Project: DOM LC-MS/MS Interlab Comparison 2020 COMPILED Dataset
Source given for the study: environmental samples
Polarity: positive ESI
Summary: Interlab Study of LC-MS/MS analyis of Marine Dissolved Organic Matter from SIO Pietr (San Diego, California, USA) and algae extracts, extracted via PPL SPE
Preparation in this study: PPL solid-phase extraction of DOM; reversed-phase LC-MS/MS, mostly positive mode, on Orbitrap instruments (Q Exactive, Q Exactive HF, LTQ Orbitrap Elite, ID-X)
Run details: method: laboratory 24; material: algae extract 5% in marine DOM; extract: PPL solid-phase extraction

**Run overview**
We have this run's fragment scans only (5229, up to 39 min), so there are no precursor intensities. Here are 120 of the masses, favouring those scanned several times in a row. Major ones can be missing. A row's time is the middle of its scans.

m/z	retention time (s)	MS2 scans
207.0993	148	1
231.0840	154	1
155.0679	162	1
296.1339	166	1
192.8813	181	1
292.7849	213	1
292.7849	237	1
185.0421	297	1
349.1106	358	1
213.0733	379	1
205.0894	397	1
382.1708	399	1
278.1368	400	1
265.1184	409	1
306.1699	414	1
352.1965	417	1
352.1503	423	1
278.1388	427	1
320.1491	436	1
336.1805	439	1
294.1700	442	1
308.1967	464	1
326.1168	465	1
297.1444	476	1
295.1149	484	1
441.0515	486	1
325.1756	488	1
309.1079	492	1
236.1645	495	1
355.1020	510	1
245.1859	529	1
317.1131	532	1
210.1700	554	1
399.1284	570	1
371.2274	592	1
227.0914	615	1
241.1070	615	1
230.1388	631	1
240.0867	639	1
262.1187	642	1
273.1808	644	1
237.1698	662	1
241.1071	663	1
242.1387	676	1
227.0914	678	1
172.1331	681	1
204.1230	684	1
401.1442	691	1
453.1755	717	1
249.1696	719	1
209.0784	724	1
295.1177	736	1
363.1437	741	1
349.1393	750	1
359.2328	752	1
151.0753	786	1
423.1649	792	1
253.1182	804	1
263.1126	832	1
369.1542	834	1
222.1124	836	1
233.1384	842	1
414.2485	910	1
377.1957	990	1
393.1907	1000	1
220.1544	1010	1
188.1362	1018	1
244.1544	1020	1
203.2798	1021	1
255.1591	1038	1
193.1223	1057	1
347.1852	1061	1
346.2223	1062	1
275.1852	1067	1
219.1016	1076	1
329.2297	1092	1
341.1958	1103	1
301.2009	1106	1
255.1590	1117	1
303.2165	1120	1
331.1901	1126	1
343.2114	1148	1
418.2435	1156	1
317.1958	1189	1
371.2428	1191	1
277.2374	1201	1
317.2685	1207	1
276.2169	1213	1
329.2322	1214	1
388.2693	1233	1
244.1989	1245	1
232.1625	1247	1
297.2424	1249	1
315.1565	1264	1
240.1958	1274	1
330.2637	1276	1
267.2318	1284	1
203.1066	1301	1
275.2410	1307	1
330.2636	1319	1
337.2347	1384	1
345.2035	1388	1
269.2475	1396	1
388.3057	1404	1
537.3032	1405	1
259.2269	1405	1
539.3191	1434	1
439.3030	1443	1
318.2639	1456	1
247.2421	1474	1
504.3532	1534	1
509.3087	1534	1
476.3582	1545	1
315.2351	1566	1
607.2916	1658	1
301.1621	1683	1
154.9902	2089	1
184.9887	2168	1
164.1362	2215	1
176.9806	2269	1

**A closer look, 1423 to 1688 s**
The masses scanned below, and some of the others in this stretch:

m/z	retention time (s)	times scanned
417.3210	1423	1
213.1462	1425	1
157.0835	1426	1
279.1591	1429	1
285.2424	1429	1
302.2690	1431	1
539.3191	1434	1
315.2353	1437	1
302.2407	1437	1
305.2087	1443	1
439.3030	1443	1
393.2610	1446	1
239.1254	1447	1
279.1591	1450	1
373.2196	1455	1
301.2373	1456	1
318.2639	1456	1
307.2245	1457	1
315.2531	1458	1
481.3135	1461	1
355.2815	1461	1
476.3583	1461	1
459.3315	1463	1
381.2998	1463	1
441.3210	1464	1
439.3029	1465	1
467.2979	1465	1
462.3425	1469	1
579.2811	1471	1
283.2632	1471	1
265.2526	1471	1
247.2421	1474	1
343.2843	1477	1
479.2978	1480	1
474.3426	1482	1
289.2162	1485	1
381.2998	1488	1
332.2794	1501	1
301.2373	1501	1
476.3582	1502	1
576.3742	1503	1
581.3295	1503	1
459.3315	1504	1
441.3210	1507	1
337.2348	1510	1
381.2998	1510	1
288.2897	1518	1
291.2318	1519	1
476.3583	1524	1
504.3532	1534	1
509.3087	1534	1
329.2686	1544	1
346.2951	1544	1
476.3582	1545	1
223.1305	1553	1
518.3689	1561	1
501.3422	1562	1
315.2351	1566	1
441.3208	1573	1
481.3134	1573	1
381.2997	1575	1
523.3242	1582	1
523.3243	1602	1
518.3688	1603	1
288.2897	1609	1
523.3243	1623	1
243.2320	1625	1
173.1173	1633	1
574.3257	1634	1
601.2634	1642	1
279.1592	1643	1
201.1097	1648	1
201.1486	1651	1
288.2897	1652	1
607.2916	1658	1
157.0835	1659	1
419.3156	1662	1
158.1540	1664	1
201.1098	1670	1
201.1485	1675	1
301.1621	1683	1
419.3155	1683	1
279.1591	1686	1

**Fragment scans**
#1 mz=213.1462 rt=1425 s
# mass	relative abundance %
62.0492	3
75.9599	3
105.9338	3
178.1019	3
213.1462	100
Ion formula C10H22NaO3+; adduct and structure open. Another ion of the same compound would help confirm this.

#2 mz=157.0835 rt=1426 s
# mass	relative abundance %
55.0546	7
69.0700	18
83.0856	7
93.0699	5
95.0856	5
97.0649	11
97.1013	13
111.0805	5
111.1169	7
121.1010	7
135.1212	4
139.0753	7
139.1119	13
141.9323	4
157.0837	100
Likely formula C6H14O3 ([M+Na]+, ion C6H14NaO3+).

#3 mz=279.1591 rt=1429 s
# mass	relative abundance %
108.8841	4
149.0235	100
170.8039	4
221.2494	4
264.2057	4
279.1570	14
Likely formula C16H22O4 ([M+H]+, ion C16H23O4+).
Chance of each structure for C16H22O4 [M+H]+:
  Dibutyl phthalate, CCCCOC(=O)c1ccccc1C(=O)OCCCC: 0.26
  Octyl hydrogen phthalate, CCCCCCCCOC(=O)c1ccccc1C(=O)O: 0.06
  Diisobutyl phthalate, CC(C)COC(=O)c1ccccc1C(=O)OCC(C)C: 0.05
  none of these: 0.63
Annotated peaks:
  279.1570: C16H23O4+ (precursor)
  149.0235: C8H5O3+ (loss of C8H18O)

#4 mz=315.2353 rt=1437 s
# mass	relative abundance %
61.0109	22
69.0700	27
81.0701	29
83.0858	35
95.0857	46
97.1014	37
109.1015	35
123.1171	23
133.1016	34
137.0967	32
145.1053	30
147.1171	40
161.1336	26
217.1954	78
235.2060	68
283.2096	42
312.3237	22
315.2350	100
Neutral losses: CH4O to 283.2096. Tentative formulas, best first: C18H35O2S+ 0.78. Under C18H35O2S+: assigned product ions: 283.2096 C17H31OS+, 235.2060 C16H27O+, 217.1954 C16H25+, 147.1171 C11H15+, 145.1053 C8H17S+, 137.0967 C9H13O+, 133.1016 C10H13+, 123.1171 C9H15+, 109.1015 C8H13+, 97.1014 C7H13+, 95.0857 C7H11+, 83.0858 C6H11+, 81.0701 C6H9+, 69.0700 C5H9+, 61.0109 C2H5S+. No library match.

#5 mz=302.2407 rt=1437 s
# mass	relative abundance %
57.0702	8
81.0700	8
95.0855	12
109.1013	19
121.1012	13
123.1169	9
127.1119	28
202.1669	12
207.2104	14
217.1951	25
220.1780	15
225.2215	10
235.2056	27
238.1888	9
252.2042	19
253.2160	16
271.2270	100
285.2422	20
Fragments with one fitting formula: 95.0855 C7H11+, 81.0700 C6H9+, 57.0702 C4H9+. No confident formula. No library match.

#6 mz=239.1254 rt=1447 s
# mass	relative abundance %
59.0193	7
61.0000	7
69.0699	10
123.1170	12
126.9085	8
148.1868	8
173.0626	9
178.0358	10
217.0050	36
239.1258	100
Ion formula C11H20NaO4+; adduct and structure open. Another ion of the same compound would help confirm this.

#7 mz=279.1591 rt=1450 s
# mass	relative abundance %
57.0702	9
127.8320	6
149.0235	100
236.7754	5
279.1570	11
Likely formula C16H22O4 ([M+H]+, ion C16H23O4+).
Annotated peaks:
  279.1570: C16H23O4+ (precursor)
  149.0235: C8H5O3+ (loss of C8H18O)
  57.0702: C4H9+

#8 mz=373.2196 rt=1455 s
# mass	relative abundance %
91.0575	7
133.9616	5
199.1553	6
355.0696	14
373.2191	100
Likely siloxane background ion.

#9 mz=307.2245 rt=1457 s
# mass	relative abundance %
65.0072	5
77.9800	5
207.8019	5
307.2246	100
Ion formula C17H32NaO3+; adduct and structure open. Another ion of the same compound would help confirm this.

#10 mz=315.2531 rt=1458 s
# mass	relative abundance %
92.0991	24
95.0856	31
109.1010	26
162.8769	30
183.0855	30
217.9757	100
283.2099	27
Ion formula C18H35O4+; adduct and structure open. This scan alone may not settle the call.

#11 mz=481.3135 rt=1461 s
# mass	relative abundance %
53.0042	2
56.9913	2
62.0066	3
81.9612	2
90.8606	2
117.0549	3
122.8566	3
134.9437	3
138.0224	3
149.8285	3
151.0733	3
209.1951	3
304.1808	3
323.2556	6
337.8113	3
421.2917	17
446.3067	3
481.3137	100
Ion formula C25H46NaO7+; adduct and structure open. Another ion of the same compound would help confirm this.

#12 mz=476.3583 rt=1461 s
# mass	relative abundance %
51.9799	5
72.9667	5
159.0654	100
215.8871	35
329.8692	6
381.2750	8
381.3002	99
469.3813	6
Ion formula probably C25H50NO7+.
Annotated peaks:
  381.3002: C23H41O4+
  159.0654: C7H11O4+

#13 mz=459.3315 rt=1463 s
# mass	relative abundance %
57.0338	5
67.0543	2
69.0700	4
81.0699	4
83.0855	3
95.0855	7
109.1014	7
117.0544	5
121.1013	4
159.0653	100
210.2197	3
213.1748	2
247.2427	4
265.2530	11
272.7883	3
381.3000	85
Ion formula probably C25H47O7+.
Annotated peaks:
  381.3000: C23H41O4+ (loss of C2H6O3)
  265.2530: C18H33O+ (loss of C7H14O6)
  159.0653: C7H11O4+
  117.0544: C5H9O3+
  109.1014: C8H13+
  95.0855: C7H11+
  57.0338: C3H5O+

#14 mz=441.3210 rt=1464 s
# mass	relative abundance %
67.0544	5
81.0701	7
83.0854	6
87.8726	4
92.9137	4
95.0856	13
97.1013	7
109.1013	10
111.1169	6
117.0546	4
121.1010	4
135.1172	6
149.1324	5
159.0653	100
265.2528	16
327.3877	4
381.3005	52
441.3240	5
Likely formula C25H44O6 ([M+H]+, ion C25H45O6+). Class: Glycerolipids.
Annotated peaks:
  441.3240: C25H45O6+ (precursor)
  381.3005: C23H41O4+ (loss of C2H4O2)
  265.2528: C18H33O+ (loss of C7H12O5)
  159.0653: C7H11O4+
  149.1324: C11H17+
  135.1172: C10H15+
  121.1010: C9H13+
  111.1169: C8H15+
  109.1013: C8H13+
  97.1013: C7H13+
  95.0856: C7H11+
  83.0854: C6H11+
  81.0701: C6H9+
  67.0544: C5H7+

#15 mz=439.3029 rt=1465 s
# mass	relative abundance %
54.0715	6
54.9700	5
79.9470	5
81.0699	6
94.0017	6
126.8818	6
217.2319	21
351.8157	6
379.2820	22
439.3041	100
Neutral losses: C2H4O2 to 379.2820. Fragments with one fitting formula: 81.0699 C6H9+. No confident formula. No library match.

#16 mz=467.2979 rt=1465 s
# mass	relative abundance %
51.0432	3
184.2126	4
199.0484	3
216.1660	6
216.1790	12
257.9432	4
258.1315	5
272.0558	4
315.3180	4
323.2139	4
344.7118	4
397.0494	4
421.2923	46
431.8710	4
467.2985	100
Ion formula probably C24H44NaO7+. This scan alone may not settle the call.
Annotated peaks:
  467.2985: C24H44NaO7+ (precursor)
  421.2923: C23H42NaO5+ (loss of CH2O2)

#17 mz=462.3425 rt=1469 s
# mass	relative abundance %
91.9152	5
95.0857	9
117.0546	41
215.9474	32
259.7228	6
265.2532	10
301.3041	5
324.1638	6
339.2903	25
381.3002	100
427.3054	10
Likely formula C24H44O7 ([M+NH4]+, ion C24H48NO7+).
Annotated peaks:
  427.3054: C24H43O6+ (loss of H2O + NH3)
  381.3002: C23H41O4+
  339.2903: C21H39O3+ (loss of C3H9NO4)
  265.2532: C18H33O+ (loss of C6H15NO6)
  117.0546: C5H9O3+
  95.0857: C7H11+

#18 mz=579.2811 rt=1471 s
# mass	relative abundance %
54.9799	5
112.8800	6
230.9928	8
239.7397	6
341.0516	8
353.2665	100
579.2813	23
Likely the lipid SQMG 16:0 (C25H48O11S, [M+Na]+).
Annotated peaks:
  579.2813: C25H48NaO11S+ (precursor)
  353.2665: C19H38NaO4+
  341.0516: C9H18NaO10S+
  54.9799: NaO2+

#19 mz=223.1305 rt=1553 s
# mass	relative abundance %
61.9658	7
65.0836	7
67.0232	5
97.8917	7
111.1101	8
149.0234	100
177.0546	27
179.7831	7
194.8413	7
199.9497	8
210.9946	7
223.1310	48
Ion formula C11H20NaO3+; adduct and structure open. Another ion of the same compound would help confirm this. Much of the strong signal is not assigned to this ion.

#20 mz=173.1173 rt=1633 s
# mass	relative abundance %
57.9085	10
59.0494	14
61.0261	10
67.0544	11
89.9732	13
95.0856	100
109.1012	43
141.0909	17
Tentatively Hexacyclonate, O=C(O)CC1(CO)CCCCC1 (C9H16O3, [M+H]+).
Chance of each structure for C9H16O3 [M+H]+:
  Hexacyclonate, O=C(O)CC1(CO)CCCCC1: 0.53
  none of these: 0.47
Annotated peaks:
  141.0909: C8H13O2+ (loss of CH4O)
  109.1012: C8H13+ (loss of CH2O2 + H2O)
  95.0856: C7H11+ (loss of C2H6O3)
  67.0544: C5H7+ (loss of C4H10O3)
  59.0494: C3H7O+ (loss of C6H10O2)

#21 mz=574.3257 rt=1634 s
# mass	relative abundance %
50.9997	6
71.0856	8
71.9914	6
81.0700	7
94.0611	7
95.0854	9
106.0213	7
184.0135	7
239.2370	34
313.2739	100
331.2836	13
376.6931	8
Tentatively the lipid SQMG 16:0 (C25H48O11S, [M+NH4]+).
Annotated peaks:
  331.2836: C19H39O4+
  313.2739: C19H37O3+
  239.2370: C16H31O+
  95.0854: C7H11+
  81.0700: C6H9+
  71.0856: C5H11+

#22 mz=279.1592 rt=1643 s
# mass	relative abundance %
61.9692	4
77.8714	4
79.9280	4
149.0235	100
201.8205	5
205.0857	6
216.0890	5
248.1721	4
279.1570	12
Tentatively Dibutyl phthalate, CCCCOC(=O)c1ccccc1C(=O)OCCCC or a related isomer (C16H22O4, [M+H]+).
Chance of each structure for C16H22O4 [M+H]+:
  Dibutyl phthalate, CCCCOC(=O)c1ccccc1C(=O)OCCCC: 0.47
  Butyl isobutyl phthalate, CCCCOC(=O)c1ccccc1C(=O)OCC(C)C: 0.11
  Diisobutyl phthalate, CC(C)COC(=O)c1ccccc1C(=O)OCC(C)C: 0.04
  Octyl hydrogen phthalate, CCCCCCCCOC(=O)c1ccccc1C(=O)O: 0.04
  none of these: 0.34
Annotated peaks:
  279.1570: C16H23O4+ (precursor)
  205.0857: C12H13O3+ (loss of C4H10O)
  149.0235: C8H5O3+ (loss of C8H18O)

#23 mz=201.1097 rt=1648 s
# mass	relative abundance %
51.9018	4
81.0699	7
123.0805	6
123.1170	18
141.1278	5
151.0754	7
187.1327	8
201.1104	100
Ion formula probably C8H18NaO4+. This spectrum alone may not be enough to confirm it.

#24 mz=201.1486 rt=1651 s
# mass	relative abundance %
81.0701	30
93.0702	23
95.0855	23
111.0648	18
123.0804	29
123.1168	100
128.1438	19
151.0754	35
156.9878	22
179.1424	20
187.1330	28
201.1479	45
Likely formula C11H20O3 ([M+H]+, ion C11H21O3+).
Annotated peaks:
  201.1479: C11H21O3+ (precursor)
  187.1330: C10H19O3+ (loss of CH2)
  123.1168: C9H15+ (loss of C2H6O3)
  123.0804: C8H11O+
  95.0855: C7H11+ (loss of C4H10O3)
  93.0702: C7H9+
  81.0701: C6H9+ (loss of C5H12O3)

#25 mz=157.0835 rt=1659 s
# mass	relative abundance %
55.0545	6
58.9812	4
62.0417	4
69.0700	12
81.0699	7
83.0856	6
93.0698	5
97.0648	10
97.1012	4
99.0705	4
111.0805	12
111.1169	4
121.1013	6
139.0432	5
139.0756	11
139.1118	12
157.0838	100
Likely formula C6H14O3 ([M+Na]+, ion C6H14NaO3+).

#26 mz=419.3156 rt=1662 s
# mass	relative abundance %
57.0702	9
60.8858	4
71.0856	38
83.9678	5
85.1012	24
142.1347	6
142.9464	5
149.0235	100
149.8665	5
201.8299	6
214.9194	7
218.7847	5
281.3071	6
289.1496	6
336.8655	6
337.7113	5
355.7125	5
[M+H]+ of C26H42O4; probably Diisononyl phthalate, CC(C)CCCCCCOC(=O)c1ccccc1C(=O)OCCCCCCC(C)C or a near isomer. This scan alone may not settle the call.
Annotated peaks:
  149.0235: C8H5O3+
  85.1012: C6H13+
  71.0856: C5H11+
  57.0702: C4H9+

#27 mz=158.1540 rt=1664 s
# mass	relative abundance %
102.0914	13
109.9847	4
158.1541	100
Likely formula C9H19NO ([M+H]+, ion C9H20NO+). This scan alone may not settle the call.
Annotated peaks:
  158.1541: C9H20NO+ (precursor)
  102.0914: C5H12NO+ (loss of C4H8)

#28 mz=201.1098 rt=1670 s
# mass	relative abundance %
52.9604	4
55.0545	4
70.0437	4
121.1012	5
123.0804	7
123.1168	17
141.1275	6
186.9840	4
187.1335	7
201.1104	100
Ion formula probably C8H18NaO4+. This spectrum alone may not be enough to confirm it.

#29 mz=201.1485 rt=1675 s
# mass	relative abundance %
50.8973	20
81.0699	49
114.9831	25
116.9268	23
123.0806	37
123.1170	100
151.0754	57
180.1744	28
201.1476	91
Likely formula C11H20O3 ([M+H]+, ion C11H21O3+).
Annotated peaks:
  201.1476: C11H21O3+ (precursor)
  123.1170: C9H15+ (loss of C2H6O3)
  123.0806: C8H11O+
  81.0699: C6H9+ (loss of C5H12O3)

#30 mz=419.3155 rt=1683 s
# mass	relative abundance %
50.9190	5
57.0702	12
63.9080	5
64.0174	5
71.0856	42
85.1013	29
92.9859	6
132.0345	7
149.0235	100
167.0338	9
Tentative formulas, best first: C26H43O4+ 0.89. Under C26H43O4+: assigned ions: 167.0338 C8H7O4+, 149.0235 C8H5O3+, 85.1013 C6H13+, 71.0856 C5H11+, 57.0702 C4H9+. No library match.

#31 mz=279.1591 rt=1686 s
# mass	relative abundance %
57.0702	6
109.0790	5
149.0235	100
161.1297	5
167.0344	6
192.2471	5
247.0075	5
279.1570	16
Tentatively MEHP, CCCCC(CC)COC(=O)c1ccccc1C(=O)O or a related isomer (C16H22O4, [M+H]+). Class: Benzene and substituted derivatives.
Chance of each structure for C16H22O4 [M+H]+:
  MEHP, CCCCC(CC)COC(=O)c1ccccc1C(=O)O: 0.32
  Octyl hydrogen phthalate, CCCCCCCCOC(=O)c1ccccc1C(=O)O: 0.04
  none of these: 0.64
Annotated peaks:
  279.1570: C16H23O4+ (precursor)
  167.0344: C8H7O4+ (loss of C8H16)
  149.0235: C8H5O3+ (loss of C8H18O)
  57.0702: C4H9+

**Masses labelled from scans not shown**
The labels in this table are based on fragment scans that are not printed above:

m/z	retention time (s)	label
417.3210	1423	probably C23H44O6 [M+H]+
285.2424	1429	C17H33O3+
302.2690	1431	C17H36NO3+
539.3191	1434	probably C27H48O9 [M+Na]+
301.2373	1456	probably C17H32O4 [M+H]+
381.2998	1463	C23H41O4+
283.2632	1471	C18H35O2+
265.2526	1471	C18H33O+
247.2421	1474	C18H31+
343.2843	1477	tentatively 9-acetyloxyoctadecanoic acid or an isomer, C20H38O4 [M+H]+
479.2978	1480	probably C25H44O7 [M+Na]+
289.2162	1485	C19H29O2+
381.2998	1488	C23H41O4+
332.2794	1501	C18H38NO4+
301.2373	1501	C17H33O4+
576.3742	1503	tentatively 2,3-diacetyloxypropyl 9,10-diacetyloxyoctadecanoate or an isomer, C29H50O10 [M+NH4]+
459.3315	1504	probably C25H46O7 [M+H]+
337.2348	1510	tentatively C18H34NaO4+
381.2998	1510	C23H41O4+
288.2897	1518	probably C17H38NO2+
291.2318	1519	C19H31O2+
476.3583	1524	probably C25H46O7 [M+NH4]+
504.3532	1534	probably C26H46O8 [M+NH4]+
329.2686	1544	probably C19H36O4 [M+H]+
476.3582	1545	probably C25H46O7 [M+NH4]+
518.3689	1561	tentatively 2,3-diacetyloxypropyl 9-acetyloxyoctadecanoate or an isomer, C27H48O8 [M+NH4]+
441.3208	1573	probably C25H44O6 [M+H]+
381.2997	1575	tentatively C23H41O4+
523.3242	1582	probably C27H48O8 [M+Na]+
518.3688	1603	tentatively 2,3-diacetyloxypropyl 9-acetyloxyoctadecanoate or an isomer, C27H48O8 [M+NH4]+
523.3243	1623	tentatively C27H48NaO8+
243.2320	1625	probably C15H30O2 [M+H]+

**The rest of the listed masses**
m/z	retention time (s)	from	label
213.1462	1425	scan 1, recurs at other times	probably C10H22NaO3+ (perhaps background, or a peak's tail)
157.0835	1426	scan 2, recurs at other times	probably C6H14O3 [M+Na]+ (perhaps background, or a peak's tail)
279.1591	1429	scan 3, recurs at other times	probably C16H22O4 [M+H]+ (perhaps background, or a peak's tail)
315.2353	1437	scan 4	no label
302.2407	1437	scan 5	no label
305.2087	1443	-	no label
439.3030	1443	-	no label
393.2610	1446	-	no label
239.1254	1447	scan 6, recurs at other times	probably C11H20NaO4+ (perhaps background, or a peak's tail)
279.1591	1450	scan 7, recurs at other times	probably C16H22O4 [M+H]+ (perhaps background, or a peak's tail)
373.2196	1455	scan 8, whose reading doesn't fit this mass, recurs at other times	no label (perhaps background, or a peak's tail)
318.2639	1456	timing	probably [M+NH4]+ of the molecule that gives 301.2373 (C17H32O4)
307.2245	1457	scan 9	probably C17H32NaO3+
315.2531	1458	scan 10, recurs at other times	probably C18H35O4+ (perhaps background, or a peak's tail)
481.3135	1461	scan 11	probably C25H46NaO7+
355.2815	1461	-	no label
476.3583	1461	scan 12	tentatively C25H50NO7+
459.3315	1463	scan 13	tentatively C25H47O7+
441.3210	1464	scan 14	probably C25H44O6 [M+H]+
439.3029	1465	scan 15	no label
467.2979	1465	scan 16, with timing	probably [M+Na]+ of the molecule that gives 462.3425 (C24H44O7)
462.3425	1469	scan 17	probably C24H44O7 [M+NH4]+
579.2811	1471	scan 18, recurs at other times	likely SQMG 16:0, C25H48O11S [M+Na]+ (perhaps background, or a peak's tail)
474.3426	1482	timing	probably [M+NH4]+ of the molecule that gives 479.2978 (C25H44O7)
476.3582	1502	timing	probably [M+NH4]+ of the molecule that gives 459.3315 (C25H46O7)
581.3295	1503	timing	probably [M+Na]+ of the molecule that gives 576.3742 (C29H50O10)
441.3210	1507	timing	probably [M+H-H2O]+ of the molecule that gives 459.3315 (C25H46O7)
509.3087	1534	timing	probably [M+Na]+ of the molecule that gives 504.3532 (C26H46O8)
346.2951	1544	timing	probably [M+NH4]+ of the molecule that gives 329.2686 (C19H36O4)
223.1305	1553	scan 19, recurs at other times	probably C11H20NaO3+ (the spectrum may be mixed) (perhaps background, or a peak's tail)
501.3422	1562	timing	probably [M+H]+ of the molecule that gives 518.3689 (C27H48O8)
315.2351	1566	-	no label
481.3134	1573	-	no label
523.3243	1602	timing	probably [M+Na]+ of the molecule that gives 518.3688 (C27H48O8)
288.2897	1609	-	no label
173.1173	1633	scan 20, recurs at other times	tentatively Hexacyclonate, C9H16O3 [M+H]+ (perhaps background, or a peak's tail)
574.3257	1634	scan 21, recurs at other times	tentatively SQMG 16:0, C25H48O11S [M+NH4]+ (perhaps background, or a peak's tail)
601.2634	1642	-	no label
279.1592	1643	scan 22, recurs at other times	tentatively Dibutyl phthalate or an isomer, C16H22O4 [M+H]+, usually a lab contaminant (perhaps background, or a peak's tail)
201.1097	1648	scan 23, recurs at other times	tentatively C8H18NaO4+ (perhaps background, or a peak's tail)
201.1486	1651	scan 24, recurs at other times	probably C11H20O3 [M+H]+ (perhaps background, or a peak's tail)
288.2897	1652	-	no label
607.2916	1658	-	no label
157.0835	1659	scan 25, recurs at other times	probably C6H14O3 [M+Na]+ (perhaps background, or a peak's tail)
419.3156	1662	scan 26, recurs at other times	likely Diisononyl phthalate or an isomer, C26H42O4 [M+H]+, usually a lab contaminant (perhaps background, or a peak's tail)
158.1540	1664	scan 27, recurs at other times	probably C9H19NO [M+H]+ (perhaps background, or a peak's tail)
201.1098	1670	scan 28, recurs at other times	tentatively C8H18NaO4+ (perhaps background, or a peak's tail)
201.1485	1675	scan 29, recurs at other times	probably C11H20O3 [M+H]+ (perhaps background, or a peak's tail)
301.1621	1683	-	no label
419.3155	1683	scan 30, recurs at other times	no label (perhaps background, or a peak's tail)
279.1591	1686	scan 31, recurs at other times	tentatively MEHP or an isomer, C16H22O4 [M+H]+, usually a lab contaminant (perhaps background, or a peak's tail)

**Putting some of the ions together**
- At 1456 s, 2 masses probably come from one molecule, C17H32O4: 301.2373 [M+H]+ and 318.2639 [M+NH4]+.
- At 1469 s, 2 masses probably come from one molecule, C24H44O7: 462.3425 [M+NH4]+ and 467.2979 [M+Na]+.
- At 1480 s, 2 masses probably come from one molecule, C25H44O7: 479.2978 [M+Na]+ and 474.3426 [M+NH4]+.
- At 1503 s, 2 masses probably come from one molecule, tentatively 2,3-diacetyloxypropyl 9,10-diacetyloxyoctadecanoate or an isomer (C29H50O10): 576.3742 [M+NH4]+ and 581.3295 [M+Na]+.
- At 1504 s, 3 masses probably come from one molecule, C25H46O7: 459.3315 [M+H]+, 476.3582 [M+NH4]+ and 441.3210 [M+H-H2O]+.
- At 1534 s, 2 masses probably come from one molecule, C26H46O8: 504.3532 [M+NH4]+ and 509.3087 [M+Na]+.
- At 1544 s, 2 masses probably come from one molecule, C19H36O4: 329.2686 [M+H]+ and 346.2951 [M+NH4]+.
- At 1561 s, 2 masses probably come from one molecule, tentatively 2,3-diacetyloxypropyl 9-acetyloxyoctadecanoate or an isomer (C27H48O8): 518.3689 [M+NH4]+ and 501.3422 [M+H]+.
- At 1603 s, 2 masses probably come from one molecule, tentatively 2,3-diacetyloxypropyl 9-acetyloxyoctadecanoate or an isomer (C27H48O8): 518.3688 [M+NH4]+ and 523.3243 [M+Na]+.